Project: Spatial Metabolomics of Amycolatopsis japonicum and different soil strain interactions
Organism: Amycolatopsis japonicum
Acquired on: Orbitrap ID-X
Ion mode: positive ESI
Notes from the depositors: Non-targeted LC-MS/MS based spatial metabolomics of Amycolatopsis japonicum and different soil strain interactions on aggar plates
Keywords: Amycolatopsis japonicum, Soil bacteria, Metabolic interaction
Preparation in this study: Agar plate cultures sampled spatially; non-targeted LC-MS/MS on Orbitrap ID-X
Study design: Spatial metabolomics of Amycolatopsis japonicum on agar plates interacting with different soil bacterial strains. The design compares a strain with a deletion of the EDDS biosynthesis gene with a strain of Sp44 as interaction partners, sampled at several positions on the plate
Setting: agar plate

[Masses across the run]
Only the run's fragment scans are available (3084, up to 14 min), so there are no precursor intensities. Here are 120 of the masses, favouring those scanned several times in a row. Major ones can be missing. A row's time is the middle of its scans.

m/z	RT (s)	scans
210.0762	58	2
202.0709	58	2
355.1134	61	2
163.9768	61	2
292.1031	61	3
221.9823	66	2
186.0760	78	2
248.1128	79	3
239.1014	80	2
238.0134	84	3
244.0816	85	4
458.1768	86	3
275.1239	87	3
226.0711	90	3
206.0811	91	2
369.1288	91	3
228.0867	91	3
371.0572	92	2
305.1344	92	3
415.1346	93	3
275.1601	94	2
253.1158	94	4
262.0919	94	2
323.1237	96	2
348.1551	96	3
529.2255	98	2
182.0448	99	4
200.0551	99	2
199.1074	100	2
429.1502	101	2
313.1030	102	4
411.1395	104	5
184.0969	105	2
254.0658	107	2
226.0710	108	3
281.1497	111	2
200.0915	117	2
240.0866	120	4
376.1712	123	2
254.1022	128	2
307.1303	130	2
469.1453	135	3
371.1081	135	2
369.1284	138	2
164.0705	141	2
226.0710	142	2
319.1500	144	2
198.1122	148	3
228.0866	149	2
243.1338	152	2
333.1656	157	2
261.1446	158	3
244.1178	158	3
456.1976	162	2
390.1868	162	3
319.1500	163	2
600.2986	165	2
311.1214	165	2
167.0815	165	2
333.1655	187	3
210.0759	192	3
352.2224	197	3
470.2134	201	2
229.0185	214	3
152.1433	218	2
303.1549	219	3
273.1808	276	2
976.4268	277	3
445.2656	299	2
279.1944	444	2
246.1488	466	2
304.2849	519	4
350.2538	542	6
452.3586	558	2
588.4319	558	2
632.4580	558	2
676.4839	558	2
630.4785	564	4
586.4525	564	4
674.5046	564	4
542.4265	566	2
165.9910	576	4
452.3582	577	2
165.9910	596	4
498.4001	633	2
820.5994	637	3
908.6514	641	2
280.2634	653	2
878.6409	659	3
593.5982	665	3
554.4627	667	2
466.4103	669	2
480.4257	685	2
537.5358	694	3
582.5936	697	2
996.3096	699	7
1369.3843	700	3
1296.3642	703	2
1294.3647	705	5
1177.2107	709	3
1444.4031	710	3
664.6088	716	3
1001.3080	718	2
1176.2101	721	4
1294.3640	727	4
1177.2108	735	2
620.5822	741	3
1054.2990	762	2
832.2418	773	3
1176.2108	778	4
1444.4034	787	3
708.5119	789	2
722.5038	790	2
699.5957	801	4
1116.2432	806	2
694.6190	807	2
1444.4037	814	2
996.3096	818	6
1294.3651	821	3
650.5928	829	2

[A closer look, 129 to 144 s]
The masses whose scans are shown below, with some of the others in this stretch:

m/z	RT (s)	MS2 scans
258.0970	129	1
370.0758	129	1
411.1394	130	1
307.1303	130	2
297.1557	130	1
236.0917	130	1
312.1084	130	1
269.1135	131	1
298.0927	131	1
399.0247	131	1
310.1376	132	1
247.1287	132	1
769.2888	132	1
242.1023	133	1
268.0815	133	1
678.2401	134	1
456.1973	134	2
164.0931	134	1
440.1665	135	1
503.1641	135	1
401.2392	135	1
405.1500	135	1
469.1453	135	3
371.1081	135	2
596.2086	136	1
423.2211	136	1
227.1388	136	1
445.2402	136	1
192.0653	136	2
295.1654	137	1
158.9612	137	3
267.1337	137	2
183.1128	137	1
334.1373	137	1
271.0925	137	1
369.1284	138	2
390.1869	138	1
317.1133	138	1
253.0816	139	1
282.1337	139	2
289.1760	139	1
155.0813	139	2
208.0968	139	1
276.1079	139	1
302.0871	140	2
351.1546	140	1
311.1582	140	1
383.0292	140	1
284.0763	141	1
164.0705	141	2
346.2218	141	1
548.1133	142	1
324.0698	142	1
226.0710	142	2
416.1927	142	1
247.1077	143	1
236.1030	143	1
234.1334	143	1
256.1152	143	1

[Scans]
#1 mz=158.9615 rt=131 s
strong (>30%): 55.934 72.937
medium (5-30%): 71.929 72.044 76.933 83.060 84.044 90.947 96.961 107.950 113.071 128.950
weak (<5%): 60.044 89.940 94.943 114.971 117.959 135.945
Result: Reads as salt cluster ion. Confidence 0.80.

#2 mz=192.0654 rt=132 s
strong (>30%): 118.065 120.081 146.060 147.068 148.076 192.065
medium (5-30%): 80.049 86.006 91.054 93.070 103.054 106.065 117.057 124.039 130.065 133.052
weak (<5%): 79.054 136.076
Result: Composition C10H10NO3+; not identified further. Confidence 1.00.
Peak formulas, by exact mass: 192.065: C10H10NO3+ precursor; 148.076: C9H10NO+ (CO2 lost); 147.068: C9H9NO+•; 146.060: C9H8NO+ (CH2O2 lost); 136.076: C8H10NO+ (C2O2 lost); 133.052: C8H7NO+•; 130.065: C9H8N+ (CH2O3 lost); 124.039: C6H6NO2+ (C4H4O lost); 120.081: C8H10N+ (C2O3 lost); 118.065: C8H8N+ (C2H2O3 lost); 117.057: C8H7N+•; 106.065: C7H8N+ (C3H2O3 lost); 103.054: C8H7+ (C2H3NO3 lost); 93.070: C7H9+ (C3HNO3 lost); 91.054: C7H7+; 80.049: C5H6N+

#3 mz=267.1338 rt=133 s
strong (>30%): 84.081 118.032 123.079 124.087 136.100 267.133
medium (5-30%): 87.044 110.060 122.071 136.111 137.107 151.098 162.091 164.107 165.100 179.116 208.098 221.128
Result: Composition C13H19N2O4+; not identified further. This scan alone may not settle the call.

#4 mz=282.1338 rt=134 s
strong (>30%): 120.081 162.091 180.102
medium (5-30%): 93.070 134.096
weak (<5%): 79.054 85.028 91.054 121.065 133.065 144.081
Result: Composition C14H20NO5+; not identified further. Confidence 0.96.
Peak formulas, by exact mass: 180.102: C10H14NO2+; 162.091: C10H12NO+; 144.081: C10H10N+; 134.096: C9H12N+; 121.065: C8H9O+; 120.081: C8H10N+; 93.070: C7H9+

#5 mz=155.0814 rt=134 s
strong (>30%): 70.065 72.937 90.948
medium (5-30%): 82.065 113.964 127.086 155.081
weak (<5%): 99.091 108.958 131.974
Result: Ion formula probably C7H11N2O2+. Some main peaks are unassigned, so the spectrum may be mixed.

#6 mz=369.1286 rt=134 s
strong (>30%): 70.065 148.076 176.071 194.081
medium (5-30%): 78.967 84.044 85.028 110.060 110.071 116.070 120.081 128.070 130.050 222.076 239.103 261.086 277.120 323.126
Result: Ion formula probably C16H21N2O8+. Confidence 0.51.
Peak formulas, by exact mass: 261.086: C13H13N2O4+; 239.103: C11H15N2O4+; 222.076: C11H12NO4+; 194.081: C10H12NO3+; 176.071: C10H10NO2+; 148.076: C9H10NO+; 130.050: C5H8NO3+; 128.070: C6H10NO2+; 120.081: C8H10N+; 116.070: C5H10NO2+; 110.060: C6H8NO+; 85.028: C4H5O2+; 84.044: C4H6NO+; 70.065: C4H8N+

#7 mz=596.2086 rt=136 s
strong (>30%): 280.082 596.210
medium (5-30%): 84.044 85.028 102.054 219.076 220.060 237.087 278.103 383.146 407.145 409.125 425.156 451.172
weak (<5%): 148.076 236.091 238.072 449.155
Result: Fragments with one fitting formula: 102.054 C4H8NO2+, 85.028 C4H5O2+, 84.044 C4H6NO+.

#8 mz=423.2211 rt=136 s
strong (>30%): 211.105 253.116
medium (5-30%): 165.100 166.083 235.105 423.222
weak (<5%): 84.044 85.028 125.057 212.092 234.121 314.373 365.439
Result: Ion C18H32N4NaO6+, likely [M+Na]+ of C18H32N4O6; structure open. Confidence 0.98.
Candidates for C18H32N4O6 [M+Na]+, with the chance of each: CC(=O)NCCCCC(NC(=O)C(CCCCNC(C)=O)NC(C)=O)C(=O)O: 0.45; not listed: 0.55
Peak formulas, by exact mass: 423.222: C18H32N4NaO6+ precursor; 253.116: C10H18N2NaO4+; 235.105: C10H16N2NaO3+; 234.121: C10H17N3NaO2+; 211.105: C8H16N2NaO3+; 166.083: C7H13NNaO2+; 165.100: C7H14N2NaO+

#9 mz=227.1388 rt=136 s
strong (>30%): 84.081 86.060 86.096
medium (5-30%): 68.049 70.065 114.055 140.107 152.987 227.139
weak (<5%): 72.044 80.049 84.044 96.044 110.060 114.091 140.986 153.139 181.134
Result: Ion C11H19N2O3+, likely [M+H]+ of C11H18N2O3; structure open. Confidence 0.88.
Candidates for C11H18N2O3 [M+H]+, with the chance of each: CC(C)CC1NC(=O)C2C(O)CCN2C1=O: 0.34; cyclo(L-Leu-L-4-Hyp), CC(C)CC1NC(=O)C2CC(O)CN2C1=O: 0.10; CC(C)CC1N=C(O)C2CCC(O)N2C1=O: 0.04; CCC(C)C1NC(=O)C2C(O)CCN2C1=O: 0.04; not listed: 0.48
Peak formulas, by exact mass: 227.139: C11H19N2O3+ precursor; 140.107: C8H14NO+ (C3H5NO2 lost); 114.055: C5H8NO2+; 110.060: C6H8NO+; 86.096: C5H12N+; 86.060: C4H8NO+; 84.081: C5H10N+; 70.065: C4H8N+; 68.049: C4H6N+

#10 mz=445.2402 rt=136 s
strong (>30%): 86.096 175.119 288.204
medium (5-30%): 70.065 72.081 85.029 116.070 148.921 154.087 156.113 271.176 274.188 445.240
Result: Ion C18H33N6O7+, likely [M+H]+ of C18H32N6O7; structure open. Confidence 0.97.
Peak formulas, by exact mass: 445.240: C18H33N6O7+ precursor; 274.188: C11H24N5O3+; 271.176: C12H23N4O3+; 175.119: C6H15N4O2+; 156.113: C7H14N3O+; 116.070: C5H10NO2+; 86.096: C5H12N+; 85.029: C4H5O2+; 72.081: C4H10N+; 70.065: C4H8N+

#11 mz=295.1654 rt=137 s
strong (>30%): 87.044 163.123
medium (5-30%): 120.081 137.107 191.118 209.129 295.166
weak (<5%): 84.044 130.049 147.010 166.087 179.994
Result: Ion formula probably C15H23N2O4+. Confidence 0.80.
Peak formulas, by exact mass: 295.166: C15H23N2O4+ precursor; 209.129: C11H17N2O2+ (C4H6O2 lost); 191.118: C11H15N2O+; 163.123: C10H15N2+; 137.107: C8H13N2+; 120.081: C8H10N+; 87.044: C4H7O2+

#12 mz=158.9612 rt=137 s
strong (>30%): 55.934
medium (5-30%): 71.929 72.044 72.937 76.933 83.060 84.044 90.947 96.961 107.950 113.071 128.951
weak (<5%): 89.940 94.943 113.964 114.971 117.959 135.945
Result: Reads as inorganic or metal-containing ion. Confidence 0.80.

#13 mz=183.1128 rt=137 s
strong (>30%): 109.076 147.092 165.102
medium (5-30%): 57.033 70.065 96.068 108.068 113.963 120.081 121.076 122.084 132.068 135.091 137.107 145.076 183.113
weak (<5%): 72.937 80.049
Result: Ion C9H15N2O2+, likely [M+H]+ of C9H14N2O2; structure open. Confidence 0.75.
Peak formulas, by exact mass: 183.113: C9H15N2O2+ precursor; 165.102: C9H13N2O+ (H2O lost); 147.092: C9H11N2+ (2 H2O lost); 137.107: C8H13N2+ (CH2O2 lost); 135.091: C8H11N2+ (CH4O2 lost); 132.068: C8H8N2+•; 121.076: C7H9N2+ (C2H6O2 lost); 120.081: C8H10N+ (CH5NO2 lost); 109.076: C6H9N2+ (C3H6O2 lost); 108.068: C6H8N2+•; 80.049: C5H6N+; 70.065: C4H8N+; 57.033: C3H5O+

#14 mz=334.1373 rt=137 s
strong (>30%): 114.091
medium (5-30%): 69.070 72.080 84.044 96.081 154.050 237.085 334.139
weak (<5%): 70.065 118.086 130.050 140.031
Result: Ion C14H21N3NaO5+, likely [M+Na]+ of C14H21N3O5; structure open. This scan alone may not settle the call. Confidence 0.92.
Candidates for C14H21N3O5 [M+Na]+, with the chance of each: CC(=O)NCC(=O)N1CCCC1C(=O)N1CCCC1C(=O)O (in silico): 0.14; CC(NC=O)C(=O)N1CCCC1C(=O)N1CCCC1C(=O)O (in silico): 0.04; not listed: 0.82
Peak formulas, by exact mass: 334.139: C14H21N3NaO5+ precursor; 237.085: C9H14N2NaO4+ (C5H7NO lost); 154.050: C7H8NO3+; 114.091: C6H12NO+; 96.081: C6H10N+; 84.044: C4H6NO+; 72.080: C4H10N+; 69.070: C5H9+

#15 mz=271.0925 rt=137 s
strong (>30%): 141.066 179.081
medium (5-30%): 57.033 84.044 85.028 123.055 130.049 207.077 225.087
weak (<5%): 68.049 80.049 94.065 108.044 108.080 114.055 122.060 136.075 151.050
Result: Ion C11H15N2O6+, likely [M+H]+ of C11H14N2O6; structure open. Confidence 0.84.
Peak formulas, by exact mass: 225.087: C10H13N2O4+ (CH2O2 lost); 207.077: C10H11N2O3+ (CH2O2 + H2O lost); 179.081: C9H11N2O2+ (C2H4O4 lost); 141.066: C6H9N2O2+; 130.049: C5H8NO3+; 123.055: C6H7N2O+; 114.055: C5H8NO2+; 85.028: C4H5O2+; 84.044: C4H6NO+; 57.033: C3H5O+

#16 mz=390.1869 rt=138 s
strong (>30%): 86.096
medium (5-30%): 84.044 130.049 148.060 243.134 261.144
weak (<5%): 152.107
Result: [M+H]+ of C16H27N3O8; a weak lead is Leu-Glu-Glu, CC(C)CC(N)C(=O)NC(CCC(=O)O)C(=O)NC(CCC(=O)O)C(=O)O or something close to it. Confidence 0.52.
Candidates for C16H27N3O8 [M+H]+, with the chance of each: Leu-Glu-Glu, CC(C)CC(N)C(=O)NC(CCC(=O)O)C(=O)NC(CCC(=O)O)C(=O)O: 0.33; Ile-Glu-Glu, CCC(C)C(N)C(=O)NC(CCC(=O)O)C(=O)NC(CCC(=O)O)C(=O)O: 0.06; not listed: 0.61
Peak formulas, by exact mass: 261.144: C11H21N2O5+; 243.134: C11H19N2O4+; 148.060: C5H10NO4+; 130.049: C5H8NO3+; 86.096: C5H12N+; 84.044: C4H6NO+

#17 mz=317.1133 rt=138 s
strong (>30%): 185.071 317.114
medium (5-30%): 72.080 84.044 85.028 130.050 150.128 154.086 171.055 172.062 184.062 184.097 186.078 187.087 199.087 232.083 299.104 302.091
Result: Ion formula probably C16H17N2O5+. Confidence 0.64.
Peak formulas, by exact mass: 317.114: C16H17N2O5+ precursor; 199.087: C12H11N2O+; 187.087: C11H11N2O+; 186.078: C11H10N2O+•; 185.071: C11H9N2O+; 184.062: C11H8N2O+•; 172.062: C10H8N2O+•; 171.055: C10H7N2O+; 154.086: C8H12NO2+; 130.050: C5H8NO3+; 85.028: C4H5O2+; 84.044: C4H6NO+; 72.080: C4H10N+

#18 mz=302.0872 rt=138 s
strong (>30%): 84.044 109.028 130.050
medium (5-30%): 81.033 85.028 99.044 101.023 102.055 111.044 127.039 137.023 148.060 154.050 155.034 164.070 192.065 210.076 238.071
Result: Composition C12H16NO8+; not identified further. Confidence 1.00.
Peak formulas, by exact mass: 238.071: C11H12NO5+ (CH2O2 + H2O lost); 210.076: C10H12NO4+ (C2H4O4 lost); 192.065: C10H10NO3+; 164.070: C9H10NO2+; 155.034: C7H7O4+; 154.050: C7H8NO3+; 148.060: C5H10NO4+; 137.023: C7H5O3+; 130.050: C5H8NO3+; 127.039: C6H7O3+; 111.044: C6H7O2+; 109.028: C6H5O2+; 102.055: C4H8NO2+; 101.023: C4H5O3+; 99.044: C5H7O2+; 85.028: C4H5O2+; 84.044: C4H6NO+; 81.033: C5H5O+

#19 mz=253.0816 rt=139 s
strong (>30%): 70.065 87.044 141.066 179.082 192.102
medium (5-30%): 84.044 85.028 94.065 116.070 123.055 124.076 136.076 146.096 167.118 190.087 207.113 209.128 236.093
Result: Composition C11H13N2O5+; not identified further. This ion alone may not settle the call. Confidence 0.95.
Peak formulas, by exact mass: 179.082: C9H11N2O2+ (C2H2O3 lost); 146.096: C10H12N+; 141.066: C6H9N2O2+; 136.076: C8H10NO+; 124.076: C7H10NO+; 123.055: C6H7N2O+; 116.070: C5H10NO2+; 94.065: C6H8N+; 87.044: C4H7O2+; 85.028: C4H5O2+; 84.044: C4H6NO+; 70.065: C4H8N+

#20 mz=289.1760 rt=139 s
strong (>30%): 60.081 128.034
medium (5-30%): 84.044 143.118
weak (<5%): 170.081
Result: Ion formula probably C13H25N2O5+. Confidence 0.57.
Peak formulas, by exact mass: 170.081: C8H12NO3+; 143.118: C7H15N2O+; 128.034: C5H6NO3+; 84.044: C4H6NO+; 60.081: C3H10N+

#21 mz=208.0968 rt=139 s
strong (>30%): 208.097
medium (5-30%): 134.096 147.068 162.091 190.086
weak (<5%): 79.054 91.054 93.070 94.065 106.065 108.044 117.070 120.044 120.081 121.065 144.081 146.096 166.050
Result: Ion C11H14NO3+, likely [M+H]+ of C11H13NO3; structure open. Confidence 0.93.
Peak formulas, by exact mass: 208.097: C11H14NO3+ precursor; 190.086: C11H12NO2+ (H2O lost); 162.091: C10H12NO+ (CH2O2 lost); 147.068: C9H9NO+•; 146.096: C10H12N+ (CH2O3 lost); 144.081: C10H10N+ (CH2O2 + H2O lost); 134.096: C9H12N+ (C2H2O3 lost); 120.081: C8H10N+ (C3H4O3 lost); 117.070: C9H9+ (C2H5NO3 lost); 108.044: C6H6NO+; 93.070: C7H9+; 91.054: C7H7+

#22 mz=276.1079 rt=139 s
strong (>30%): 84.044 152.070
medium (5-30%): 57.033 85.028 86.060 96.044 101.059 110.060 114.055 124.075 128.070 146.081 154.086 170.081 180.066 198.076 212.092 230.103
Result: Composition C11H18NO7+; not identified further. Confidence 1.00.
Peak formulas, by exact mass: 230.103: C10H16NO5+ (CH2O2 lost); 212.092: C10H14NO4+ (CH2O2 + H2O lost); 198.076: C9H12NO4+ (C2H6O3 lost); 180.066: C9H10NO3+; 170.081: C8H12NO3+; 154.086: C8H12NO2+; 152.070: C8H10NO2+; 146.081: C6H12NO3+; 128.070: C6H10NO2+; 124.075: C7H10NO+; 114.055: C5H8NO2+; 110.060: C6H8NO+; 101.059: C5H9O2+; 96.044: C5H6NO+; 86.060: C4H8NO+; 85.028: C4H5O2+; 84.044: C4H6NO+; 57.033: C3H5O+

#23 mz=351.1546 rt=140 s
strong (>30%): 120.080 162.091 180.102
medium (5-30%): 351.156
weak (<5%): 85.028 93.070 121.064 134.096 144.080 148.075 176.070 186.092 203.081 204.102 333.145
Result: Ion formula probably C17H23N2O6+. Confidence 0.71.
Candidates for C17H22N2O6 [M+H]+, with the chance of each: COC(=O)C(Cc1ccccc1)NC(=O)C(CCC(=O)O)NC(C)=O (in silico): 0.07; COC(=O)CC(NC(C)=O)C(=O)NC(Cc1ccccc1)C(=O)OC: 0.03; not listed: 0.90
Peak formulas, by exact mass: 351.156: C17H23N2O6+ precursor; 204.102: C12H14NO2+; 203.081: C11H11N2O2+; 180.102: C10H14NO2+; 162.091: C10H12NO+; 144.080: C10H10N+; 120.080: C8H10N+; 85.028: C4H5O2+

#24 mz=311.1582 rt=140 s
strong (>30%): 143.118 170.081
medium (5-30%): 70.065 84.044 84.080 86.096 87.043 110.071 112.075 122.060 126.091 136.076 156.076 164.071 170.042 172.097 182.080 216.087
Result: Fragments with one fitting formula: 172.097 C8H14NO3+, 170.081 C8H12NO3+, 143.118 C7H15N2O+, 126.091 C7H12NO+, 112.075 C6H10NO+, 110.071 C5H8N3+, 86.096 C5H12N+, 84.080 C5H10N+, 84.044 C4H6NO+, 70.065 C4H8N+.

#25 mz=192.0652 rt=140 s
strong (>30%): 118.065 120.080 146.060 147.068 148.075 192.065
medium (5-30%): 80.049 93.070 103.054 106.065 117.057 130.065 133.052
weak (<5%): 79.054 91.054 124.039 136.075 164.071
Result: Composition C10H10NO3+; not identified further. Confidence 1.00.
Peak formulas, by exact mass: 192.065: C10H10NO3+ precursor; 148.075: C9H10NO+ (CO2 lost); 147.068: C9H9NO+•; 146.060: C9H8NO+ (CH2O2 lost); 133.052: C8H7NO+•; 130.065: C9H8N+ (CH2O3 lost); 124.039: C6H6NO2+ (C4H4O lost); 120.080: C8H10N+ (C2O3 lost); 118.065: C8H8N+ (C2H2O3 lost); 106.065: C7H8N+ (C3H2O3 lost); 103.054: C8H7+ (C2H3NO3 lost); 93.070: C7H9+ (C3HNO3 lost); 91.054: C7H7+; 80.049: C5H6N+

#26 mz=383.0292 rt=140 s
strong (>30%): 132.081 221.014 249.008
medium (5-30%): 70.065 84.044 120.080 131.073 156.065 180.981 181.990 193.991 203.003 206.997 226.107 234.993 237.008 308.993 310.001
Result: Ranked ion formulas (unconfirmed): C13H11N4O8S+, score 0.58. Top candidate: [M+H]+ of C13H10N4O8S. Assuming C13H11N4O8S+: assigned ions: 310.001 C12H8NO7S+, 237.008 C8H5N4O3S+, 181.990 C7H4NO3S+, 84.044 C4H6NO+. Mass differences fit C6H8O6 to 206.997.

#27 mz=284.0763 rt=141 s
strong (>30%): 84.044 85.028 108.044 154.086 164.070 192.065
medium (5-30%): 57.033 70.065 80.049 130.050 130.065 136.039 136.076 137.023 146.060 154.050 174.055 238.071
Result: Composition C12H14NO7+; not identified further. Confidence 0.99.
Peak formulas, by exact mass: 238.071: C11H12NO5+ (CH2O2 lost); 192.065: C10H10NO3+ (C2H4O4 lost); 174.055: C10H8NO2+; 164.070: C9H10NO2+; 154.086: C8H12NO2+; 154.050: C7H8NO3+; 146.060: C9H8NO+; 137.023: C7H5O3+; 136.076: C8H10NO+; 136.039: C7H6NO2+; 130.065: C9H8N+; 130.050: C5H8NO3+; 108.044: C6H6NO+; 85.028: C4H5O2+; 84.044: C4H6NO+; 80.049: C5H6N+; 70.065: C4H8N+; 57.033: C3H5O+

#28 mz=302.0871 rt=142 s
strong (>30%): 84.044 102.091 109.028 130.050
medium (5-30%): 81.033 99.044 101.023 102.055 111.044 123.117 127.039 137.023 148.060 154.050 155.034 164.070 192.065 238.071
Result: Composition C12H16NO8+; not identified further. Confidence 1.00. Likely class: Carboxylic acids and derivatives.
Peak formulas, by exact mass: 238.071: C11H12NO5+ (CH2O2 + H2O lost); 192.065: C10H10NO3+; 164.070: C9H10NO2+; 155.034: C7H7O4+; 154.050: C7H8NO3+; 148.060: C5H10NO4+; 137.023: C7H5O3+; 130.050: C5H8NO3+; 127.039: C6H7O3+; 123.117: C9H15+; 111.044: C6H7O2+; 109.028: C6H5O2+; 102.091: C5H12NO+; 102.055: C4H8NO2+; 101.023: C4H5O3+; 99.044: C5H7O2+; 84.044: C4H6NO+; 81.033: C5H5O+

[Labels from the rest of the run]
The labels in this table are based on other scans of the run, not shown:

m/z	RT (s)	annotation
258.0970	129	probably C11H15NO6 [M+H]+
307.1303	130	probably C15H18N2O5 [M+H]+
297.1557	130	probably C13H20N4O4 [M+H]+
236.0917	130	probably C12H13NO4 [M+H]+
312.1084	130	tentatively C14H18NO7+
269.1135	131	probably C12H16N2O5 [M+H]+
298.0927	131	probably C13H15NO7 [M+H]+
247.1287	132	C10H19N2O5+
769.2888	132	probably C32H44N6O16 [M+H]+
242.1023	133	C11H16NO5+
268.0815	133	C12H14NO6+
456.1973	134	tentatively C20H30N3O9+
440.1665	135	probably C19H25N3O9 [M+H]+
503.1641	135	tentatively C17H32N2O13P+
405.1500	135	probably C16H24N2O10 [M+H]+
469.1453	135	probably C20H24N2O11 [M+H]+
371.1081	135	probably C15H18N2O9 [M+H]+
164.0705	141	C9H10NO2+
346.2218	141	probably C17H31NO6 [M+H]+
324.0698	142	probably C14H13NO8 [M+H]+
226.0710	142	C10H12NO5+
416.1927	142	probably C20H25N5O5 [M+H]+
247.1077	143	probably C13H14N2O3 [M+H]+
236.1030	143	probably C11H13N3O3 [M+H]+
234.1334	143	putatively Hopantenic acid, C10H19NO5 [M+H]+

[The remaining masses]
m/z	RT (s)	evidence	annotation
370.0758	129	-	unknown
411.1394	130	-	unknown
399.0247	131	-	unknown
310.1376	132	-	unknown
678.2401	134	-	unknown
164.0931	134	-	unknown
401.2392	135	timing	probably [M+H]+ of the molecule that gives 423.2211 (C18H32N4O6)
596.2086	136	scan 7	unknown
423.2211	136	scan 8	probably C18H32N4O6 [M+Na]+
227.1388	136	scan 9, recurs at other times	probably C11H18N2O3 [M+H]+ (perhaps background, or a peak's tail)
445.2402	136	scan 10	probably C18H32N6O7 [M+H]+
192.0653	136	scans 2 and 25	C10H10NO3+
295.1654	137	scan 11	tentatively C15H23N2O4+
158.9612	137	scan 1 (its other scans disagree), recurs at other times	probably a salt cluster ion (perhaps background, or a peak's tail)
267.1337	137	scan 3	probably C13H19N2O4+
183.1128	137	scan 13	probably C9H14N2O2 [M+H]+
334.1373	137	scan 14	probably C14H21N3O5 [M+Na]+
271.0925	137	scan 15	probably C11H14N2O6 [M+H]+
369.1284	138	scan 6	tentatively C16H21N2O8+
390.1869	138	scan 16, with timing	tentatively Leu-Glu-Glu or an isomer, C16H27N3O8 [M+H]+, though it may just be [M+2Na-H]+ of the molecule that gives 346.2218 (C17H31NO6)
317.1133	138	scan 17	tentatively C16H17N2O5+
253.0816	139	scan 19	probably C11H13N2O5+
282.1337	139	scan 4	C14H20NO5+
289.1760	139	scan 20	tentatively C13H25N2O5+
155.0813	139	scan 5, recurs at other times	tentatively C7H11N2O2+ (the spectrum may be mixed) (perhaps background, or a peak's tail)
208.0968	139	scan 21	probably C11H13NO3 [M+H]+
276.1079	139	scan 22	C11H18NO7+
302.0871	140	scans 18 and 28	C12H16NO8+
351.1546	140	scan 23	tentatively C17H23N2O6+
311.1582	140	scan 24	unknown
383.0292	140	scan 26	unknown
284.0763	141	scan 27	C12H14NO7+
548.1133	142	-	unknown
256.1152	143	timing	probably [M+Na]+ of the molecule that gives 234.1334 (putatively Hopantenic acid)

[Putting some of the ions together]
- At 136 s, 2 masses probably come from one molecule, C18H32N4O6: 423.2211 [M+Na]+ and 401.2392 [M+H]+.
- At 143 s, 2 masses probably come from one molecule, putatively Hopantenic acid (C10H19NO5): 234.1334 [M+H]+ and 256.1152 [M+Na]+.